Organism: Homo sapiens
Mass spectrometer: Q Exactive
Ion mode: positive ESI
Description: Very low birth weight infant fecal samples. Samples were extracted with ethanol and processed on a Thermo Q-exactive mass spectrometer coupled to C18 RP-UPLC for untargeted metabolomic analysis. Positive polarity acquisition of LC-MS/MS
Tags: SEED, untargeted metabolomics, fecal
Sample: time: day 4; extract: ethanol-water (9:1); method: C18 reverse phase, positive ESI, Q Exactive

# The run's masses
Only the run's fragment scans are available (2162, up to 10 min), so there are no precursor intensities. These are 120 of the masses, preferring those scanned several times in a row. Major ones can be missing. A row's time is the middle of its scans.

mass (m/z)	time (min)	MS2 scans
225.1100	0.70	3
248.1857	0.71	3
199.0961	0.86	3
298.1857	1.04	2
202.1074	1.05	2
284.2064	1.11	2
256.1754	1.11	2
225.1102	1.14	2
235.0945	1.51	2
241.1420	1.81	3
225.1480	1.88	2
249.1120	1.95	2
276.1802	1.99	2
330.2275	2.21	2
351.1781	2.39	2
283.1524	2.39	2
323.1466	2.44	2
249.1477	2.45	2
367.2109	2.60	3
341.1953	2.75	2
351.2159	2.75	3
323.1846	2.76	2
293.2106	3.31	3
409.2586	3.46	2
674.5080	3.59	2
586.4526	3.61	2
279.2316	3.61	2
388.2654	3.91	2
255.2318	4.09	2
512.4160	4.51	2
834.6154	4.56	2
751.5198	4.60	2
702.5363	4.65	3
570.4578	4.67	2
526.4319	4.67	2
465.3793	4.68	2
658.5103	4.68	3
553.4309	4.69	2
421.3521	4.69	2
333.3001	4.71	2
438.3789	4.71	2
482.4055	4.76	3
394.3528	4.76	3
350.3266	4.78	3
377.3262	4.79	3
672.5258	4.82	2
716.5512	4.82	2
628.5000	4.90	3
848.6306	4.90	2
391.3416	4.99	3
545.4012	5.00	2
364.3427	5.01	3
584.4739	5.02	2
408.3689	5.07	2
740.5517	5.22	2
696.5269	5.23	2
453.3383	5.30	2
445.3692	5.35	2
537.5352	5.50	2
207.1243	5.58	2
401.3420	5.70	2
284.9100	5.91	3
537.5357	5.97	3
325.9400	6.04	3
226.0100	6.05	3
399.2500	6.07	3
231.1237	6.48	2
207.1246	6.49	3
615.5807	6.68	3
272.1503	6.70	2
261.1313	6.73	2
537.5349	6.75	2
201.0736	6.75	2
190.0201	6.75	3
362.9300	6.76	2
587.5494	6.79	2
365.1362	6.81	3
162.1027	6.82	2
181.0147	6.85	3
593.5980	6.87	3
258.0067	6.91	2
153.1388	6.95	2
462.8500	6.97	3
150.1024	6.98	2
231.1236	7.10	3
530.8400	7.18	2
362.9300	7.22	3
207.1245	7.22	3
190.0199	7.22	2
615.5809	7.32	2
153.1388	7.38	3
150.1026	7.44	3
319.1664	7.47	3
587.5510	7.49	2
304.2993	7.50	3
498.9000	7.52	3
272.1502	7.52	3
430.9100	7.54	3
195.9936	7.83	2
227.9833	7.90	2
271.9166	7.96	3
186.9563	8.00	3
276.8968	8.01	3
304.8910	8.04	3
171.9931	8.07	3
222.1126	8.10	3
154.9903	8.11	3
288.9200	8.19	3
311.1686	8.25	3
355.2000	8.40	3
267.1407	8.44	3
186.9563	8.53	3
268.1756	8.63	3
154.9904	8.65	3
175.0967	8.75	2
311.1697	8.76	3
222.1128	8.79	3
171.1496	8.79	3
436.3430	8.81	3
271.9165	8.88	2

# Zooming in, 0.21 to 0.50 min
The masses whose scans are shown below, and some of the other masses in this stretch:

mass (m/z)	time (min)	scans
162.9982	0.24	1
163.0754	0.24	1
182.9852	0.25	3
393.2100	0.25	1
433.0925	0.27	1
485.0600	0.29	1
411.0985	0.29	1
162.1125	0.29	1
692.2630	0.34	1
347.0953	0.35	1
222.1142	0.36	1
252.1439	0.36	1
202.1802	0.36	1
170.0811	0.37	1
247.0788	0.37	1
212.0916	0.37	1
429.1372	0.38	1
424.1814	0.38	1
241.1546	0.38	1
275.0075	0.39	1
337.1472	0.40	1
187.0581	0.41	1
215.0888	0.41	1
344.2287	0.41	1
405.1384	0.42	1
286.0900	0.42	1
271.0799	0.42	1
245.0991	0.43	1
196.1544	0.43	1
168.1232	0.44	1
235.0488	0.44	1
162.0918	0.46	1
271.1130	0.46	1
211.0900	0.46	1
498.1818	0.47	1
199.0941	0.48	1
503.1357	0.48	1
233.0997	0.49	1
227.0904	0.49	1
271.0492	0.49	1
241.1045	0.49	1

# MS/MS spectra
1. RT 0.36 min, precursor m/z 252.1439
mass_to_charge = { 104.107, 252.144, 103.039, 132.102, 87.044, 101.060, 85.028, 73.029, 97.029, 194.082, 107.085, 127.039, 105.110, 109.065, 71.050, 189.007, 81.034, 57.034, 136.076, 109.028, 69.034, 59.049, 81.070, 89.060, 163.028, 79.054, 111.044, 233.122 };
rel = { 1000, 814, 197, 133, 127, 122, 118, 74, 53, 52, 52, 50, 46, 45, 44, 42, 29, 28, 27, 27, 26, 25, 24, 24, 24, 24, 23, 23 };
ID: Best ion formula, uncertain: C10H22NO6+. (p = 0.76).
Structure candidates for C10H22NO6 [M]+, most likely first:
- C[N+](C)(C)CCOC(=O)C(O)C(O)C(O)CO (in silico) 8%
- C[N+](C)(C)CCOC1OC(O)C(O)C(O)C1O (in silico) 3%
- none of these 89%
Assigned peaks:
- m/z 71.050 C4H7O+
- m/z 73.029 C3H5O2+
- m/z 85.028 C4H5O2+
- m/z 87.044 C4H7O2+
- m/z 97.029 C5H5O2+
- m/z 101.060 C5H9O2+
- m/z 103.039 C4H7O3+
- m/z 104.107 C5H14NO+
- m/z 107.085 C8H11+
- m/z 109.065 C7H9O+
- m/z 127.039 C6H7O3+
- m/z 132.102 C6H14NO2+
- m/z 252.144 C10H22NO6+ precursor

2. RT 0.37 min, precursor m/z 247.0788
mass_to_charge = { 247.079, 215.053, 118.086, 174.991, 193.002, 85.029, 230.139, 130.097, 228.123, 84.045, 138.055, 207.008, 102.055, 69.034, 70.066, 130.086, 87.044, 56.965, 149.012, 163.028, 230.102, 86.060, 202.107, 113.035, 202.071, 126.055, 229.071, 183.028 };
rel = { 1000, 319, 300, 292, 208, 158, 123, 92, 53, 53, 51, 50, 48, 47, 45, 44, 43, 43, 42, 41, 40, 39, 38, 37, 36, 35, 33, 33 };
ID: Losses from the precursor: CH4O to 215.053. Small ions: 113.035 C4H5N2O2+, 102.055 C4H8NO2+, 87.044 C4H7O2+, 86.060 C4H8NO+, 85.029 C4H5O2+, 84.045 C4H6NO+, 70.066 C4H8N+. Commonly read as 84.045 (glutamate or glutamine fragment), though other structures fit.

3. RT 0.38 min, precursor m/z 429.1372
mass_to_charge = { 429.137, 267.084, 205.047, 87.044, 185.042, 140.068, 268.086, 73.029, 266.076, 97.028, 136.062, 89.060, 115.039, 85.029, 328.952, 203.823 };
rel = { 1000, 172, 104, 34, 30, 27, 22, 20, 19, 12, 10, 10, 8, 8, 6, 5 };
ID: [M+Na]+ of C17H26O11; a weak lead is COc1cc(C(O)C(O)CO)cc(OC)c1OC1OC(CO)C(O)C(O)C1O or something close to it. (p = 0.67). Class: Organooxygen compounds.
Assigned peaks:
- m/z 73.029 C3H5O2+
- m/z 85.029 C4H5O2+
- m/z 87.044 C4H7O2+
- m/z 89.060 C4H9O2+
- m/z 97.028 C5H5O2+
- m/z 115.039 C5H7O3+
- m/z 185.042 C6H10NaO5+
- m/z 205.047 C9H10NaO4+
- m/z 266.076 C11H15NaO6+•
- m/z 267.084 C11H16NaO6+
- m/z 429.137 C17H26NaO11+ precursor

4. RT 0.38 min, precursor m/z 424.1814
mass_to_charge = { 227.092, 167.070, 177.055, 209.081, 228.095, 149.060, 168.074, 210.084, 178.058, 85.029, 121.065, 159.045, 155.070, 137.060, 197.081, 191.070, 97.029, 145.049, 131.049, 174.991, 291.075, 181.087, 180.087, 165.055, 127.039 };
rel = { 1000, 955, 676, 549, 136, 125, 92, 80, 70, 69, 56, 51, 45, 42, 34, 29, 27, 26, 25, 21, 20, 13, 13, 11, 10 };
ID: Comes out with scan 3, and together they fit one molecule, C17H26O11, as [M+Na]+ there and [M+NH4]+ here. So this ion is probably C17H30NO11+.
Structure candidates for C17H26O11 [M+NH4]+, most likely first:
- COc1cc(C(O)C(O)CO)cc(OC)c1OC1OC(CO)C(O)C(O)C1O 15%
- COc1cc(C(O)C(CO)OC2OC(CO)C(O)C(O)C2O)cc(OC)c1O 13%
- COc1cc(C(OC2OC(CO)C(O)C(O)C2O)C(O)CO)cc(OC)c1O 12%
- COc1cc(C(O)C(O)COC2OC(CO)C(O)C(O)C2O)cc(OC)c1O 3%
- none of these 57%
Assigned peaks:
- m/z 85.029 C4H5O2+
- m/z 121.065 C8H9O+
- m/z 137.060 C8H9O2+
- m/z 149.060 C9H9O2+
- m/z 155.070 C8H11O3+
- m/z 159.045 C10H7O2+
- m/z 167.070 C9H11O3+
- m/z 177.055 C10H9O3+
- m/z 209.081 C11H13O4+
- m/z 227.092 C11H15O5+

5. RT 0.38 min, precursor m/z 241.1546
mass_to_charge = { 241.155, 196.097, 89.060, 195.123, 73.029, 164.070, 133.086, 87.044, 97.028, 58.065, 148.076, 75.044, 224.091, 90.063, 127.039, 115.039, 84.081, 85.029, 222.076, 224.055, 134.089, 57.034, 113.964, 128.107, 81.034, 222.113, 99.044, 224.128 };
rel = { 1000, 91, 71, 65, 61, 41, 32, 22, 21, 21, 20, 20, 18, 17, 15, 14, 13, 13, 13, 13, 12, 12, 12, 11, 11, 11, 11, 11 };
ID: Best ion formula, uncertain: C12H21N2O3+. (p = 0.58).
Assigned peaks:
- m/z 57.034 C3H5O+
- m/z 58.065 C3H8N+
- m/z 73.029 C3H5O2+
- m/z 75.044 C3H7O2+
- m/z 81.034 C5H5O+
- m/z 84.081 C5H10N+
- m/z 85.029 C4H5O2+
- m/z 87.044 C4H7O2+
- m/z 97.028 C5H5O2+
- m/z 99.044 C5H7O2+
- m/z 115.039 C5H7O3+
- m/z 127.039 C6H7O3+
- m/z 128.107 C7H14NO+
- m/z 148.076 C9H10NO+
- m/z 164.070 C9H10NO2+
- m/z 196.097 C10H14NO3+
- m/z 224.128 C12H18NO3+
- m/z 241.155 C12H21N2O3+ precursor

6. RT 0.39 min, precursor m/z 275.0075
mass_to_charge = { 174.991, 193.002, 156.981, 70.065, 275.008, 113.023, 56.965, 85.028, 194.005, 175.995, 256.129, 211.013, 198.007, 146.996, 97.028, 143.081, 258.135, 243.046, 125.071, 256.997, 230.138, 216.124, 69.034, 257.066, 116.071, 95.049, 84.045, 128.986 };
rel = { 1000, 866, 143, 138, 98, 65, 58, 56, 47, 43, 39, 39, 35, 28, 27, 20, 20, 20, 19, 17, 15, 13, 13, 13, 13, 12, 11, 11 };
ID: Likely metal adduct ion. (p = 0.89)

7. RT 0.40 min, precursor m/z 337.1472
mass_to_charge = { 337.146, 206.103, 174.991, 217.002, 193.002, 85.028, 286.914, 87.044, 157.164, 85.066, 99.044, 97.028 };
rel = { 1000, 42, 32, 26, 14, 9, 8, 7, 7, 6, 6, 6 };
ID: Small ions: 87.044 C4H7O2+, 85.066 C5H9O+, 85.028 C4H5O2+.

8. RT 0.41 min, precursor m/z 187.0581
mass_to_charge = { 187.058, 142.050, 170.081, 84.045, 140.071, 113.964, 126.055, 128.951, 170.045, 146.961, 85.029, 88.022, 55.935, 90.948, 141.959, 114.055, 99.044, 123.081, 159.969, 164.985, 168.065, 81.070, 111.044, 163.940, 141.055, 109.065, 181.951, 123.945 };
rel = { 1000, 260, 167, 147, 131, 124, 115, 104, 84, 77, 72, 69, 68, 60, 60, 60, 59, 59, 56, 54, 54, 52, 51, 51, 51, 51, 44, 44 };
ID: Best ion formula, uncertain: C6H12NaO5+. This spectrum alone may not be enough to confirm it.

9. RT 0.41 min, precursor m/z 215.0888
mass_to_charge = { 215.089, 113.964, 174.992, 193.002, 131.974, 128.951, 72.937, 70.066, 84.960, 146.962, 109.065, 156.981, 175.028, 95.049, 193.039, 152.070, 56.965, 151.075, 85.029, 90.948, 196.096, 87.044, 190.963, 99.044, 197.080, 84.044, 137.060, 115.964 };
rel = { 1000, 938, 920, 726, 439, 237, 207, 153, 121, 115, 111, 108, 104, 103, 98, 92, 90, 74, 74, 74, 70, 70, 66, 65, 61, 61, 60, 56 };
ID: Small ions: 87.044 C4H7O2+, 84.044 C4H6NO+, 70.066 C4H8N+. Commonly read as 70.066 (proline immonium), though other structures fit.

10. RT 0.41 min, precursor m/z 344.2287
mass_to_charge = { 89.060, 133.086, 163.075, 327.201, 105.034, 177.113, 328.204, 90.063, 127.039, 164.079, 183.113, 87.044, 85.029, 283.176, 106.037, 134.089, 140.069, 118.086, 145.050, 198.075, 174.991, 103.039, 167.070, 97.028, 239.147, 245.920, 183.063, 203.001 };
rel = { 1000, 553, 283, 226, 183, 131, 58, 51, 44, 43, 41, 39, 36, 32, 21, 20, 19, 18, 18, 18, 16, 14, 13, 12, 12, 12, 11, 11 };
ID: Likely heptaethylene glycol, OCCOCCOCCOCCOCCOCCOCCO (C14H30O8, [M+NH4]+). (p = 0.87).
Structure candidates for C14H30O8 [M+NH4]+, most likely first:
- heptaethylene glycol, OCCOCCOCCOCCOCCOCCOCCO 87%
- none of these 13%
Assigned peaks:
- m/z 89.060 C4H9O2+ (piece *CCOCCO)
- m/z 105.034 C7H5O+
- m/z 127.039 C6H7O3+
- m/z 133.086 C6H13O3+ (piece *CCOCCOCCO)
- m/z 163.075 C10H11O2+
- m/z 177.113 C8H17O4+ (piece *CCOCCOCCOCCO)
- m/z 327.201 C14H31O8+

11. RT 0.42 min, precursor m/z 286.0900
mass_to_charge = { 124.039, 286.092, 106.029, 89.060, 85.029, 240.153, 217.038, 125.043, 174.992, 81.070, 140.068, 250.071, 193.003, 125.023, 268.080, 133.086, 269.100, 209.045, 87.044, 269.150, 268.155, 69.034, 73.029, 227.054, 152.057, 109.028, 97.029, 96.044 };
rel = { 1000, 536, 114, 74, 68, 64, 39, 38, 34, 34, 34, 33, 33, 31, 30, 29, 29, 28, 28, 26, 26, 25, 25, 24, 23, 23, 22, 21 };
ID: Likely formula C12H15NO7 ([M+H]+, ion C12H16NO7+). (p = 0.73).
Assigned peaks:
- m/z 85.029 C4H5O2+
- m/z 89.060 C4H9O2+
- m/z 106.029 C6H4NO+
- m/z 124.039 C6H6NO2+
- m/z 286.092 C12H16NO7+ precursor

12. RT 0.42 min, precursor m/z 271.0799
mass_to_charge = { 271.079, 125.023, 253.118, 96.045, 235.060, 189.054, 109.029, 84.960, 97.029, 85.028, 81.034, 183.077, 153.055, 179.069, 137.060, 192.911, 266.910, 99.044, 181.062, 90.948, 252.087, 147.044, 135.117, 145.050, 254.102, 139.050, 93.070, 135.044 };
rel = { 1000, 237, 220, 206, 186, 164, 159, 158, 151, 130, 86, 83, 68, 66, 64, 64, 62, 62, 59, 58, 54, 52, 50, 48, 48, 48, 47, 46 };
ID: Losses from the precursor: 2 H2O to 235.060, C6H10O4 to 125.023. Small ions: 93.070 C7H9+, 85.028 C4H5O2+.

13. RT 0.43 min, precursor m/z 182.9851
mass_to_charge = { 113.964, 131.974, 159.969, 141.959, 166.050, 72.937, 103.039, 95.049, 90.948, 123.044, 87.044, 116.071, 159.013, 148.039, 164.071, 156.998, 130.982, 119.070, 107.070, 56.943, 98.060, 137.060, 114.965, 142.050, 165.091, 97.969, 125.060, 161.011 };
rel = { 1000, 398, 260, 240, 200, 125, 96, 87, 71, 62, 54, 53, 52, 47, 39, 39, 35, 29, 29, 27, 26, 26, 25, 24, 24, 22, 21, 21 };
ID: Likely inorganic or metal-containing ion. (p = 0.80)

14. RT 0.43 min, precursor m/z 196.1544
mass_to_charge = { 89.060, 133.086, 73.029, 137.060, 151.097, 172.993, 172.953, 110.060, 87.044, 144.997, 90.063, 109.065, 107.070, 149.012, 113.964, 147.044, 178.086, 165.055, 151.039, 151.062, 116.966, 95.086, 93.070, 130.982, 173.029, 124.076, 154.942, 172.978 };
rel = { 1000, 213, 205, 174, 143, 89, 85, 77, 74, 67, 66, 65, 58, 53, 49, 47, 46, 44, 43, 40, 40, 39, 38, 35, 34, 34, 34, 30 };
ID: Best ion formula, uncertain: C8H22NO4+. (p = 0.59).
Structure candidates for C8H18O4 [M+NH4]+, most likely first:
- 2-[2-(2-Ethoxyethoxy)ethoxy]ethanol, CCOCCOCCOCCO 21%
- none of these 79%
Assigned peaks:
- m/z 73.029 C3H5O2+
- m/z 87.044 C4H7O2+
- m/z 89.060 C4H9O2+
- m/z 107.070 C4H11O3+
- m/z 133.086 C6H13O3+
- m/z 151.097 C6H15O4+

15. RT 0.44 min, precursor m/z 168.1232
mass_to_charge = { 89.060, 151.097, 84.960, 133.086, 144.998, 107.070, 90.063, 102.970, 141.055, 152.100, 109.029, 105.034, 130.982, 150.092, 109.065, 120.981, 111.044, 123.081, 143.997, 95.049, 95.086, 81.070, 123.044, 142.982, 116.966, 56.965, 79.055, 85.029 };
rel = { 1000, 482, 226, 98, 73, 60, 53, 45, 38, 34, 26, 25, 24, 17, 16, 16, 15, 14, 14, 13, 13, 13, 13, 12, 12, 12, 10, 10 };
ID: Likely Triethylene glycol, OCCOCCOCCO (C6H14O4, [M+NH4]+). (p = 0.80). Class: Organooxygen compounds.
Structure candidates for C6H14O4 [M+NH4]+, most likely first:
- Triethylene glycol, OCCOCCOCCO 80%
- none of these 20%
Assigned peaks:
- m/z 89.060 C4H9O2+ (piece *CCOCCO)
- m/z 107.070 C4H11O3+ (piece *OCCOCCO)
- m/z 133.086 C6H13O3+
- m/z 151.097 C6H15O4+

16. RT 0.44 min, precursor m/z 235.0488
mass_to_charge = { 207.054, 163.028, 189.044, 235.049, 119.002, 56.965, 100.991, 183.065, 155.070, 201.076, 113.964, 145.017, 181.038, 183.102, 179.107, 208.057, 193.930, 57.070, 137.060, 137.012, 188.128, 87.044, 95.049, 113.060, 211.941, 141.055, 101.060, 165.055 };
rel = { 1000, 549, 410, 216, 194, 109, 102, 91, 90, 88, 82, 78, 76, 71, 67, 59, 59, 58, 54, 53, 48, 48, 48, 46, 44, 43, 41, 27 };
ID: Likely metal adduct ion. (p = 0.90)

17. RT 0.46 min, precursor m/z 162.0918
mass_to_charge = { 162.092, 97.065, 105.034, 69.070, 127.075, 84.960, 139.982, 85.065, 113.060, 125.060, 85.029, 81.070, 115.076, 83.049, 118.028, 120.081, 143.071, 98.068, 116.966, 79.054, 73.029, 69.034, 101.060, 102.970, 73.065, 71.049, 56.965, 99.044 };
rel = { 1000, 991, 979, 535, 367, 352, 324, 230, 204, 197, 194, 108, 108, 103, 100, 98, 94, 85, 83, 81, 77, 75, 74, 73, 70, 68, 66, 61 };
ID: Likely formula C10H11NO ([M+H]+, ion C10H12NO+). (p = 0.84).
Assigned peaks:
- m/z 69.034 C4H5O+
- m/z 69.070 C5H9+
- m/z 71.049 C4H7O+
- m/z 73.065 C4H9O+
- m/z 79.054 C6H7+
- m/z 81.070 C6H9+
- m/z 83.049 C5H7O+
- m/z 85.065 C5H9O+
- m/z 97.065 C6H9O+
- m/z 105.034 C7H5O+
- m/z 118.028 C7H4NO+
- m/z 120.081 C8H10N+
- m/z 162.092 C10H12NO+ precursor

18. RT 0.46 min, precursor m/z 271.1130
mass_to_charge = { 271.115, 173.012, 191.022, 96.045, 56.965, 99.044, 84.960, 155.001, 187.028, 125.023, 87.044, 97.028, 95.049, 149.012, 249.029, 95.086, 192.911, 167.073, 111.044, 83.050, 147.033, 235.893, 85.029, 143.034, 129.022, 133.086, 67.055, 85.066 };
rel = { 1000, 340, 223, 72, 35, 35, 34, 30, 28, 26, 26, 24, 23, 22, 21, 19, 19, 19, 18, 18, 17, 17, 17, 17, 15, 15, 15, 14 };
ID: Small ions: 95.086 C7H11+, 87.044 C4H7O2+, 83.050 C5H7O+.

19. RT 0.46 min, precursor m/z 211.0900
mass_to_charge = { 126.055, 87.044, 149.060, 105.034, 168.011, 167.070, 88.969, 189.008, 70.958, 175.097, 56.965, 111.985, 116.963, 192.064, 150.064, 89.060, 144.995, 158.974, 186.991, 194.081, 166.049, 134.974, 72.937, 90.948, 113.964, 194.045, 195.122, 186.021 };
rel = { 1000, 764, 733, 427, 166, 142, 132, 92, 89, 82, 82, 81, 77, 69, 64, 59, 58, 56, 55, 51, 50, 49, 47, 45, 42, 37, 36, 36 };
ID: No annotation.

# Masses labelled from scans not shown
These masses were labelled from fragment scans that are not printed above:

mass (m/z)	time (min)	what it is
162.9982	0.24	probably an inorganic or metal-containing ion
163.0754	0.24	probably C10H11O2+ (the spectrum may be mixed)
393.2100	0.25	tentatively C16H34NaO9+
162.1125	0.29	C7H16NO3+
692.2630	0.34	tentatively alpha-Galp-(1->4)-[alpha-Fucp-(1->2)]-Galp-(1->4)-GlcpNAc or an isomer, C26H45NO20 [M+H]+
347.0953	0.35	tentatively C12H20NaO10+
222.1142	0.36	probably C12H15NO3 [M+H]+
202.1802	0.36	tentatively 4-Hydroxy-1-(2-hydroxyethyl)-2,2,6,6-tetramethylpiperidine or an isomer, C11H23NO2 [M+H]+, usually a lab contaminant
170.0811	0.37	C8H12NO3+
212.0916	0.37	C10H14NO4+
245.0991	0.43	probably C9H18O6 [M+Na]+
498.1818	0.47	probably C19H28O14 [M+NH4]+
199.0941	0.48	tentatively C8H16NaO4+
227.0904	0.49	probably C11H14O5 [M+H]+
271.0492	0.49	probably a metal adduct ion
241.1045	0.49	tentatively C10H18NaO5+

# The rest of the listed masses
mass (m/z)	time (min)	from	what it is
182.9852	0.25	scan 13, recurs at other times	probably an inorganic or metal-containing ion (perhaps background, or a peak's tail)
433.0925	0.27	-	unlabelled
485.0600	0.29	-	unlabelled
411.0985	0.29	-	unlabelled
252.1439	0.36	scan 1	tentatively C10H22NO6+
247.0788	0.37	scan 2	unlabelled
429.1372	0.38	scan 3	tentatively COc1cc(C(O)C(O)CO)cc(OC)c1OC1OC(CO)C(O)C(O)C1O or an isomer, C17H26O11 [M+Na]+
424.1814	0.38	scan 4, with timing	probably [M+NH4]+ of the molecule that gives 429.1372 (C17H26O11)
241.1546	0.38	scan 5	tentatively C12H21N2O3+
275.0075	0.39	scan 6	probably a metal adduct ion
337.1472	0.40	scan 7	unlabelled
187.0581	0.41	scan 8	tentatively C6H12NaO5+
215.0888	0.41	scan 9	unlabelled
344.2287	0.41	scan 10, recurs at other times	likely heptaethylene glycol, C14H30O8 [M+NH4]+, usually a lab contaminant (perhaps background, or a peak's tail)
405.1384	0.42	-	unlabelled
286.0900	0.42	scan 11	probably C12H15NO7 [M+H]+
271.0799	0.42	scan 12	unlabelled
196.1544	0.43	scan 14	tentatively C8H22NO4+
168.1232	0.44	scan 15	likely Triethylene glycol, C6H14O4 [M+NH4]+, usually a lab contaminant
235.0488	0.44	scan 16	probably a metal adduct ion
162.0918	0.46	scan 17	probably C10H11NO [M+H]+
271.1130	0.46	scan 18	unlabelled
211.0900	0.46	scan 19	unlabelled
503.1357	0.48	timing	probably [M+Na]+ of the molecule that gives 498.1818 (C19H28O14)
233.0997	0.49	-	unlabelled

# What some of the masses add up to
- At 0.38 min, 2 masses probably come from one molecule, tentatively COc1cc(C(O)C(O)CO)cc(OC)c1OC1OC(CO)C(O)C(O)C1O or an isomer (C17H26O11): 429.1372 [M+Na]+ and 424.1814 [M+NH4]+.
- At 0.47 min, 2 masses probably come from one molecule, C19H28O14: 498.1818 [M+NH4]+ and 503.1357 [M+Na]+.